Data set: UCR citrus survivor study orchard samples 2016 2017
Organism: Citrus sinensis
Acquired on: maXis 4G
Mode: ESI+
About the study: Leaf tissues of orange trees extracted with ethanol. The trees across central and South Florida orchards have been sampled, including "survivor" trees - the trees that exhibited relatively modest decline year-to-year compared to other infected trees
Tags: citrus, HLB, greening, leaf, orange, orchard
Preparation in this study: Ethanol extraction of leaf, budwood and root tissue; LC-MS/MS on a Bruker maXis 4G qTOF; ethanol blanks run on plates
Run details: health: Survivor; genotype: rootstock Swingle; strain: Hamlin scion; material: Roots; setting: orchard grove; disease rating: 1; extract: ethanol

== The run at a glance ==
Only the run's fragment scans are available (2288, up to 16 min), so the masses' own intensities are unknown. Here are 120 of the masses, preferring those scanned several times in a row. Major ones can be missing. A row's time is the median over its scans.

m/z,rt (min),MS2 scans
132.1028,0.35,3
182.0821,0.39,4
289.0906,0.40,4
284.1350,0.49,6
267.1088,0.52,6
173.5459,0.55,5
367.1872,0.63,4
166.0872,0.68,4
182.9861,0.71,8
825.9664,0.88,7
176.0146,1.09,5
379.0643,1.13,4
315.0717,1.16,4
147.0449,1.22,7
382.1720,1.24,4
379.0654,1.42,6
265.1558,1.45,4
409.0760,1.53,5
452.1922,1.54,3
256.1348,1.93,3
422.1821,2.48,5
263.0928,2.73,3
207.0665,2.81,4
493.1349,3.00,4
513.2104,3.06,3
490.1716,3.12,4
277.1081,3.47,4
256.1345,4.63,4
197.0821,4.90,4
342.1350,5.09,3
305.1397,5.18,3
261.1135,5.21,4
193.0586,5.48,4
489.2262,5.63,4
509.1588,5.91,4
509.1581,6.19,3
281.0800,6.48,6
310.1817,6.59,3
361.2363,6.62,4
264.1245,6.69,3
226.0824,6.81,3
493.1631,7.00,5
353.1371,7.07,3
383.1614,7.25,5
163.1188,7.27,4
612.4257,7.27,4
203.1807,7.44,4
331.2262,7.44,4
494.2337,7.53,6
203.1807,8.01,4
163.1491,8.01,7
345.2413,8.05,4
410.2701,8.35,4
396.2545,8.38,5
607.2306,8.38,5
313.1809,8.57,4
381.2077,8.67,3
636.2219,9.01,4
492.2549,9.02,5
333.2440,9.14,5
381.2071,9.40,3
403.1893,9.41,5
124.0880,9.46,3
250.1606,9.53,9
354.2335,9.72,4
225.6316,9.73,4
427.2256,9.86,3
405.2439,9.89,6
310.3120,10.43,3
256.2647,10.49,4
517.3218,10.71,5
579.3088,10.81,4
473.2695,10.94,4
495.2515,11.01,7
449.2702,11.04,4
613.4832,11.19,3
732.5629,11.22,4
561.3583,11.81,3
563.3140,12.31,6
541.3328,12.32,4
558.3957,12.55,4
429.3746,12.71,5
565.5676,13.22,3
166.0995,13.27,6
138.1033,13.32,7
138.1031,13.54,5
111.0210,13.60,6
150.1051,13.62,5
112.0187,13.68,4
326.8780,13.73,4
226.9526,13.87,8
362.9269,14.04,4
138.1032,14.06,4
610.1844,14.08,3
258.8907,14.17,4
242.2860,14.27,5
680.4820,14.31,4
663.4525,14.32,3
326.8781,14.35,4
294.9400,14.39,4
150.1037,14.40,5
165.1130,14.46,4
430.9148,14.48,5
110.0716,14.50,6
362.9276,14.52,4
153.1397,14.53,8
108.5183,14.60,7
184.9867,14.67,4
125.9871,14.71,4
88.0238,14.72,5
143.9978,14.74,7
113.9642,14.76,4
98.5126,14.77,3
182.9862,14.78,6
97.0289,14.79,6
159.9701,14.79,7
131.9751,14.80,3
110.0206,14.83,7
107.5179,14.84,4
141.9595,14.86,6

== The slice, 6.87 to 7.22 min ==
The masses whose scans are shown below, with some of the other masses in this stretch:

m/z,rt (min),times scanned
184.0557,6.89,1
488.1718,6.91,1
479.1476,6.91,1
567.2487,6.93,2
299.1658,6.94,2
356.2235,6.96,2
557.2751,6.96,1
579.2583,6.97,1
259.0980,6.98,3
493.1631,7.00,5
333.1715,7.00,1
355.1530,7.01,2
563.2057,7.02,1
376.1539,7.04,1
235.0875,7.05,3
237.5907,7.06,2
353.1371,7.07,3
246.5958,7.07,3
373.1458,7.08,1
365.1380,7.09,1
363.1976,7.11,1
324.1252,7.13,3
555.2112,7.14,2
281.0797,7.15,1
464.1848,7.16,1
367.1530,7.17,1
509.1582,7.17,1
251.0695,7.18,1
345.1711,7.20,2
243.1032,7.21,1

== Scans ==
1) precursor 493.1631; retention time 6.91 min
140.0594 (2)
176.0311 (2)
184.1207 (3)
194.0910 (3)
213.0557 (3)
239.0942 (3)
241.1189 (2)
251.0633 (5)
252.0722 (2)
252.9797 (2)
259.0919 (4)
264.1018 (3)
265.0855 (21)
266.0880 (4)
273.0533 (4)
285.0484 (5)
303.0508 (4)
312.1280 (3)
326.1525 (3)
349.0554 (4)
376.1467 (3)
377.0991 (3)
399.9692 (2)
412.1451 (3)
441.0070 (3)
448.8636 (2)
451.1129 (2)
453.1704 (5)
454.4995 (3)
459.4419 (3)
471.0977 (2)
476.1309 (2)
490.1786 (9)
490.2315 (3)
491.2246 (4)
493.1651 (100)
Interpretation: Ion C29H26NaO6+, likely [M+Na]+ of C29H26O6; structure open. This scan alone may not settle the call. (p = 0.77).
Fragment ions:
  213.0557 C13H9O3+
  241.1189 C14H18NaO2+
  259.0919 C13H16NaO4+
  451.1129 C26H20NaO6+ loss of C3H6
  493.1651 C29H26NaO6+ (precursor)

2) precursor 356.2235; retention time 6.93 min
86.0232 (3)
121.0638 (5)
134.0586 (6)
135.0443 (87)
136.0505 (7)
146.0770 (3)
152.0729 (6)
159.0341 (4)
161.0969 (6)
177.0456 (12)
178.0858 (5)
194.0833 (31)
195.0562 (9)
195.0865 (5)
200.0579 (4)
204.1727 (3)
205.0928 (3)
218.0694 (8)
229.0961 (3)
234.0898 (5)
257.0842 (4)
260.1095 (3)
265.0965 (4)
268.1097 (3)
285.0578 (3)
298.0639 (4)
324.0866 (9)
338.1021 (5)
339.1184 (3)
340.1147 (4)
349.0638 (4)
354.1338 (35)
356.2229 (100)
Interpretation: Best ion formula, uncertain: C22H30NO3+. This scan alone may not settle the call.

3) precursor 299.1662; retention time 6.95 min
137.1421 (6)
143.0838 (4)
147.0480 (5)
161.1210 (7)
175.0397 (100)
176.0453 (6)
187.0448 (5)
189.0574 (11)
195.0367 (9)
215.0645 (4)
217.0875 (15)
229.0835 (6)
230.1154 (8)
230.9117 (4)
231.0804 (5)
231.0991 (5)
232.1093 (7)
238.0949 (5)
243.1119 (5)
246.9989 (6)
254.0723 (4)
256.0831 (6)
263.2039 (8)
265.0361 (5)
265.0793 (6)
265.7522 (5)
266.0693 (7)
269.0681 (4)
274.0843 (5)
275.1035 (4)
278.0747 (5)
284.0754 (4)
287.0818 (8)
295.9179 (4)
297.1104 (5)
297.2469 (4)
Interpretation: Ion C19H23O3+, likely [M+H]+ of C19H22O3; structure open. (p = 0.74).
Fragment ions:
  175.0397 C10H7O3+
  217.0875 C13H13O3+ loss of C6H10

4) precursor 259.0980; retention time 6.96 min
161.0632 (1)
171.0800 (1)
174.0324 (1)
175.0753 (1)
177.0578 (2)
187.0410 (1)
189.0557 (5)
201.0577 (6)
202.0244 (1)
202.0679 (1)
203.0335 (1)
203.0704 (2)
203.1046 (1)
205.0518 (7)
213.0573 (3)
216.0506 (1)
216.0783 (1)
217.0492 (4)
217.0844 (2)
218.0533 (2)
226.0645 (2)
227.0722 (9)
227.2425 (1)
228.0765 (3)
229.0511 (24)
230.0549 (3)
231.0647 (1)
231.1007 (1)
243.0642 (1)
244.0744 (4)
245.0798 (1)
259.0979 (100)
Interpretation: Ion C15H15O4+, likely [M+H]+ of C15H14O4; structure open. (p = 0.90).
Possible structures for C15H14O4 [M+H]+ (probability):
  0.24 Xanthoxyletin, COc1c2c(cc3oc(=O)ccc13)OC(C)(C)C=C2
  0.07 5-Methoxyseselin, COc1cc2c(c3oc(=O)ccc13)C=CC(C)(C)O2
  0.69 none of these
Fragment ions:
  171.0800 C12H11O+ loss of C3H4O3
  189.0557 C11H9O3+ loss of C4H6O
  203.0335 C11H7O4+ loss of C4H8
  203.0704 C12H11O3+ loss of C3H4O
  217.0492 C12H9O4+ loss of C3H6
  217.0844 C13H13O3+ loss of C2H2O
  229.0511 C13H9O4+ loss of C2H6
  231.1007 C14H15O3+ loss of CO
  243.0642 C14H11O4+ loss of CH4
  259.0979 C15H15O4+ (precursor)

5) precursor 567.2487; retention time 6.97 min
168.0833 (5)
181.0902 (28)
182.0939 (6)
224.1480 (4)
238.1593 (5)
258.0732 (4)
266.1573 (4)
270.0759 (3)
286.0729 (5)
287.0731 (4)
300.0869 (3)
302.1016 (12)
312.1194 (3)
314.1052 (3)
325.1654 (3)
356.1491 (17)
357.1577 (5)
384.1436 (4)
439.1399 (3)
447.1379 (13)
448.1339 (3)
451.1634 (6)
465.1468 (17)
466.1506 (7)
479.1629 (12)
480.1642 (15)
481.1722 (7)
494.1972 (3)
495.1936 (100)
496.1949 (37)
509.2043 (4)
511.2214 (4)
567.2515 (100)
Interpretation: Candidate ion formulas, none certain: C26H39N4O8S+, score 0.12.

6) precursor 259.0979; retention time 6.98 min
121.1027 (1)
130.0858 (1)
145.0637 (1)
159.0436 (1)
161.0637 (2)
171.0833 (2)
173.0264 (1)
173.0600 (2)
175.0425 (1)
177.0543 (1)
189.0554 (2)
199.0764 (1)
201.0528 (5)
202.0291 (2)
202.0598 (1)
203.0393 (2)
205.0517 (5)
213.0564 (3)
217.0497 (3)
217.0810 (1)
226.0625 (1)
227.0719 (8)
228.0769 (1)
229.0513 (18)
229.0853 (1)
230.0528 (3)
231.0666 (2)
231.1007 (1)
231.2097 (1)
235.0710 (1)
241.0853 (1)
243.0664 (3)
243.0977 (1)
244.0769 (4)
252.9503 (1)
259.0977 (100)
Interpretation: Ion C15H15O4+, likely [M+H]+ of C15H14O4; structure open. (p = 0.90). Likely class: Coumarins and derivatives.
Possible structures for C15H14O4 [M+H]+ (probability):
  0.24 Xanthoxyletin, COc1c2c(cc3oc(=O)ccc13)OC(C)(C)C=C2
  0.07 5-Methoxyseselin, COc1cc2c(c3oc(=O)ccc13)C=CC(C)(C)O2
  0.69 none of these
Fragment ions:
  145.0637 C10H9O+
  159.0436 C10H7O2+
  173.0600 C11H9O2+ loss of C4H6O2
  189.0554 C11H9O3+ loss of C4H6O
  201.0528 C12H9O3+ loss of C3H6O
  217.0497 C12H9O4+ loss of C3H6
  227.0719 C14H11O3+ loss of CH4O
  229.0513 C13H9O4+ loss of C2H6
  229.0853 C14H13O3+ loss of CH2O
  231.0666 C13H11O4+ loss of C2H4
  231.1007 C14H15O3+ loss of CO
  243.0664 C14H11O4+ loss of CH4
  259.0977 C15H15O4+ (precursor)

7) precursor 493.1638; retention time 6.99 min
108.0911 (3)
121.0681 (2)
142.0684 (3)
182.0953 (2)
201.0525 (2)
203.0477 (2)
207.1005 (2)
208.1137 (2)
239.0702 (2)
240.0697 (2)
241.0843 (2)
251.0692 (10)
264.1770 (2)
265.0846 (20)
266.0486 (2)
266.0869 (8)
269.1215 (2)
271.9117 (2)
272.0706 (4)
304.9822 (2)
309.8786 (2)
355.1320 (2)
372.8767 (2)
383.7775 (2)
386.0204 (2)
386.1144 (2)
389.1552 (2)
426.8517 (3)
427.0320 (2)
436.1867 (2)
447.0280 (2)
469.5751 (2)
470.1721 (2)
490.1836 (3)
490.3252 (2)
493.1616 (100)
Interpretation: Ion C29H26NaO6+, likely [M+Na]+ of C29H26O6; structure open. This scan alone may not settle the call. (p = 0.77).
Fragment ions:
  201.0525 C10H10NaO3+
  239.0702 C15H11O3+
  389.1552 C28H21O2+
  493.1616 C29H26NaO6+ (precursor)

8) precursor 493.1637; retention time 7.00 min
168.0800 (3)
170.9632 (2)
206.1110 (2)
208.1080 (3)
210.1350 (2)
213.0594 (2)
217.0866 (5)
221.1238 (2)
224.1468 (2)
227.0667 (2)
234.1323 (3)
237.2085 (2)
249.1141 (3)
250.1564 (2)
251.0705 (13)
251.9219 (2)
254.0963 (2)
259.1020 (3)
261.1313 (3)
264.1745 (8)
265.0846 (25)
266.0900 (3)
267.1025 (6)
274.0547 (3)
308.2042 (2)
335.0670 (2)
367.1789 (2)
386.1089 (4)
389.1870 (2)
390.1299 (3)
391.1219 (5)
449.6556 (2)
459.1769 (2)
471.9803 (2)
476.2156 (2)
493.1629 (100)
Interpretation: Ion C29H26NaO6+, likely [M+Na]+ of C29H26O6; structure open. This scan alone may not settle the call. (p = 0.74).
Fragment ions:
  217.0866 C13H13O3+
  227.0667 C12H12NaO3+
  251.0705 C16H11O3+
  267.1025 C17H15O3+
  493.1629 C29H26NaO6+ (precursor)

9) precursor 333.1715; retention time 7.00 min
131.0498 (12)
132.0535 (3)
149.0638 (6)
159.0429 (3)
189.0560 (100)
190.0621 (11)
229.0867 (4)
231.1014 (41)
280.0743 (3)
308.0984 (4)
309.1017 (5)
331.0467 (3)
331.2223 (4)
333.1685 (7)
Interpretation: Ion C19H25O5+, likely [M+H]+ of C19H24O5; structure open. (p = 0.96). Likely class: Coumarins and derivatives.
Fragment ions:
  131.0498 C9H7O+
  189.0560 C11H9O3+
  231.1014 C14H15O3+
  333.1685 C19H25O5+ (precursor)

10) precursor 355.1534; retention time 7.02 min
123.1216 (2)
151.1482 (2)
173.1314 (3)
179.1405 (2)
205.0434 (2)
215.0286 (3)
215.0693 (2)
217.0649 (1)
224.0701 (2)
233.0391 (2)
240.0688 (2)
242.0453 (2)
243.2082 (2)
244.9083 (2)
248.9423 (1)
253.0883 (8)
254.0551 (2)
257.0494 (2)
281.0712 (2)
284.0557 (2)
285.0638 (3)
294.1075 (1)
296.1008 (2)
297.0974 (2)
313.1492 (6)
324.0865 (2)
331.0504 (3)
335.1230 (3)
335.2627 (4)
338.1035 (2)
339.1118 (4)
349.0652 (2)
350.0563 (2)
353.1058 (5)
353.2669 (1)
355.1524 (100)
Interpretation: Elutes with scan 9, and the two masses fit one molecule, C19H24O5, as [M+H]+ there and [M+Na]+ here. The ion is then C19H24NaO5+.

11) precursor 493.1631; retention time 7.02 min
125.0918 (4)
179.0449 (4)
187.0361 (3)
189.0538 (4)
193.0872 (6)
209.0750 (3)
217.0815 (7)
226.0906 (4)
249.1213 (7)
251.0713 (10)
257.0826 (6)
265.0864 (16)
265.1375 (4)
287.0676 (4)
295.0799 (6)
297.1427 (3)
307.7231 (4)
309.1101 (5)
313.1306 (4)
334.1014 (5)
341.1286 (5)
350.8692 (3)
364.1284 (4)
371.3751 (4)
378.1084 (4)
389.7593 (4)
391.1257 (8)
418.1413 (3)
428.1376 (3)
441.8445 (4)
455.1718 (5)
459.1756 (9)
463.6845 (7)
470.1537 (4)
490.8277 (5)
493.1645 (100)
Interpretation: Best ion formula, uncertain: C29H26NaO6+. This scan alone may not settle the call.

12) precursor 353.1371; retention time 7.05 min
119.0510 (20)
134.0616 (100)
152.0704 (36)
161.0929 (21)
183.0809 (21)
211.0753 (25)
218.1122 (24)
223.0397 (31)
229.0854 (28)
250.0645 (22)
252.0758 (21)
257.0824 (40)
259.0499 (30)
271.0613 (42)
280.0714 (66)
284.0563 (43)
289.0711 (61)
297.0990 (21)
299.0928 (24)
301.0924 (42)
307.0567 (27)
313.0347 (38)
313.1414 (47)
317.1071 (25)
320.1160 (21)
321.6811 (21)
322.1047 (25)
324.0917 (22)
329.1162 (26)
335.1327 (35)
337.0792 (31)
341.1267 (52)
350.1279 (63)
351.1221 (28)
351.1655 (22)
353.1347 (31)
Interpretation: Best ion formula, uncertain: C21H21O5+. This scan alone may not settle the call. Some main peaks are unassigned, so the spectrum may be mixed.

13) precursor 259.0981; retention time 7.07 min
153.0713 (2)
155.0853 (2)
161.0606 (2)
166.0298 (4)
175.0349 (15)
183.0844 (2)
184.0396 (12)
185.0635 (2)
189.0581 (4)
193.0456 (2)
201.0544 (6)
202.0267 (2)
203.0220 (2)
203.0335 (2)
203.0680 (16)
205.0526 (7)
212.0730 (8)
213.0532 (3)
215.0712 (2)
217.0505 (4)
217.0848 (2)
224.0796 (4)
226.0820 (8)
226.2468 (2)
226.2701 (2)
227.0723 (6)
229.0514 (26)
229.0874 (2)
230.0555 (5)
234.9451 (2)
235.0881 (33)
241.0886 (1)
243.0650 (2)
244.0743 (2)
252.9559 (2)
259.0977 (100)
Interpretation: Ion C15H15O4+, likely [M+H]+ of C15H14O4; structure open.

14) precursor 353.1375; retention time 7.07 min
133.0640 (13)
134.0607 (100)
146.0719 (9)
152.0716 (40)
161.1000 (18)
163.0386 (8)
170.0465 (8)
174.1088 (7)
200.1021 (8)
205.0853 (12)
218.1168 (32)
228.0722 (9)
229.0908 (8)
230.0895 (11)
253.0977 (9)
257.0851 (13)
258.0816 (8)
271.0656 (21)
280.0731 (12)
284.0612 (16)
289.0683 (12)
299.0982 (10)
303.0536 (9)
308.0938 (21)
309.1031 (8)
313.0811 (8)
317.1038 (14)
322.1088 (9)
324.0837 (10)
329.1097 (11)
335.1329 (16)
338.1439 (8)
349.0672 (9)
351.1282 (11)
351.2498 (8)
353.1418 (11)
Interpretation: The ion is C21H21O5+. This scan alone may not settle the call. Some main peaks are unassigned, so the spectrum may be mixed.

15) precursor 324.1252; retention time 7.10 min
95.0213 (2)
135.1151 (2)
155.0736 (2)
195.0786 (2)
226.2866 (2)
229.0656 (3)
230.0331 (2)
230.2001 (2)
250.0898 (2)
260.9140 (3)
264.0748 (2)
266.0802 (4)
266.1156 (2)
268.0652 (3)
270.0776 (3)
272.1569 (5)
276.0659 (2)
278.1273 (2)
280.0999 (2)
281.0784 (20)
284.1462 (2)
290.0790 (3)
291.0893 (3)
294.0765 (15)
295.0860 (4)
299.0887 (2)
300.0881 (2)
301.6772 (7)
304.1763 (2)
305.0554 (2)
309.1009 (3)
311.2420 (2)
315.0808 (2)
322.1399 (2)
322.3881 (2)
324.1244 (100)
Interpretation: Best ion formula, uncertain: C19H18NO4+. This scan alone may not settle the call. (p = 0.90).
Fragment ions:
  195.0786 C14H11O+
  229.0656 C17H9O+
  266.0802 C16H12NO3+ loss of C3H6O
  266.1156 C17H16NO2+ loss of C2H2O2
  270.0776 C15H12NO4+ loss of C4H6
  276.0659 C17H10NO3+
  281.0784 C17H13O4+ loss of C2H5N
  290.0790 C18H12NO3+
  294.0765 C17H12NO4+ loss of C2H6
  324.1244 C19H18NO4+ (precursor)

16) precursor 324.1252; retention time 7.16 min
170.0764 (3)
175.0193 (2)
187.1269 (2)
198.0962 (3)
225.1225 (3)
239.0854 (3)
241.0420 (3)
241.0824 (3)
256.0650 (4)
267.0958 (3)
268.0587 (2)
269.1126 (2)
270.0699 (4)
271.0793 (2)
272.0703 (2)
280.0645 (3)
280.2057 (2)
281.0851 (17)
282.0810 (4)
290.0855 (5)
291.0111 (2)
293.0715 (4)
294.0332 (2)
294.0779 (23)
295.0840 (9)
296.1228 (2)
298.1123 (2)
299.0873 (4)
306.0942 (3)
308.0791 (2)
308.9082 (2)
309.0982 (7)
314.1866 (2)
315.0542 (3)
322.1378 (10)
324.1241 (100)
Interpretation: The ion is C19H18NO4+. This scan alone may not settle the call.

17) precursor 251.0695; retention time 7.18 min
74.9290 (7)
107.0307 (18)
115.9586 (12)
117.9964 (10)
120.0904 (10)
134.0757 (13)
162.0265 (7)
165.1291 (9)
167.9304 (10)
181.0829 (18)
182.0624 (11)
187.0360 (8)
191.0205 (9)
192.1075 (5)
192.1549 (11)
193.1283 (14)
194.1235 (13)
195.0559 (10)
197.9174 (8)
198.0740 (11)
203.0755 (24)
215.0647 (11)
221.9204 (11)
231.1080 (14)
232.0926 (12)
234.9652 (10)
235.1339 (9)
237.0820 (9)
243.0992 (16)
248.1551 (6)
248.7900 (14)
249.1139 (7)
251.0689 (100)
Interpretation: Best ion formula, uncertain: C14H12NaO3+. Another ion of the same compound would help confirm this. Some main peaks are unassigned, so the spectrum may be mixed.

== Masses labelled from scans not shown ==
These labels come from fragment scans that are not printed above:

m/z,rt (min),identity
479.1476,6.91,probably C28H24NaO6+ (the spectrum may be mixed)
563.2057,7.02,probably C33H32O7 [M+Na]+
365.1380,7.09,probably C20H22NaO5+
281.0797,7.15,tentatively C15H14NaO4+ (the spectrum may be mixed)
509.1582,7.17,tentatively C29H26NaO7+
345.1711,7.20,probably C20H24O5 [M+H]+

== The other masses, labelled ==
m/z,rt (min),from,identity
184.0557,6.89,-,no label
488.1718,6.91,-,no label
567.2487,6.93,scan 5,no label
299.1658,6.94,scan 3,probably C19H22O3 [M+H]+
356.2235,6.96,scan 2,tentatively C22H30NO3+
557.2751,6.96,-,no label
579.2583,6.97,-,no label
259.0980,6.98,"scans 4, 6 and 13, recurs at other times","probably C15H14O4 [M+H]+ (perhaps background, or a peak's tail)"
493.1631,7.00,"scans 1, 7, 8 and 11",probably C29H26O6 [M+Na]+
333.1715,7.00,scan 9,probably C19H24O5 [M+H]+
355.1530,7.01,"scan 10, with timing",probably [M+Na]+ of the molecule that gives 333.1715 (C19H24O5)
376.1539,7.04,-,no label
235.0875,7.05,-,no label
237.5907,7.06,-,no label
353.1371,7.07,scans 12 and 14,tentatively C21H21O5+ (the spectrum may be mixed)
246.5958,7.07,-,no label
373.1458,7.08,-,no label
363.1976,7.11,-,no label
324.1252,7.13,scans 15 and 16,tentatively C19H18NO4+
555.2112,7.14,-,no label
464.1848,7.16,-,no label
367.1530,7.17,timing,probably [M+Na]+ of the molecule that gives 345.1711 (C20H24O5)
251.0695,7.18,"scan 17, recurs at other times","tentatively C14H12NaO3+ (the spectrum may be mixed) (perhaps background, or a peak's tail)"
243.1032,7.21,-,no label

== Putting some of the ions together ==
- At 7.00 min, 2 masses probably come from one molecule, C19H24O5: 333.1715 [M+H]+ and 355.1530 [M+Na]+.
- At 7.20 min, 2 masses probably come from one molecule, C20H24O5: 345.1711 [M+H]+ and 367.1530 [M+Na]+.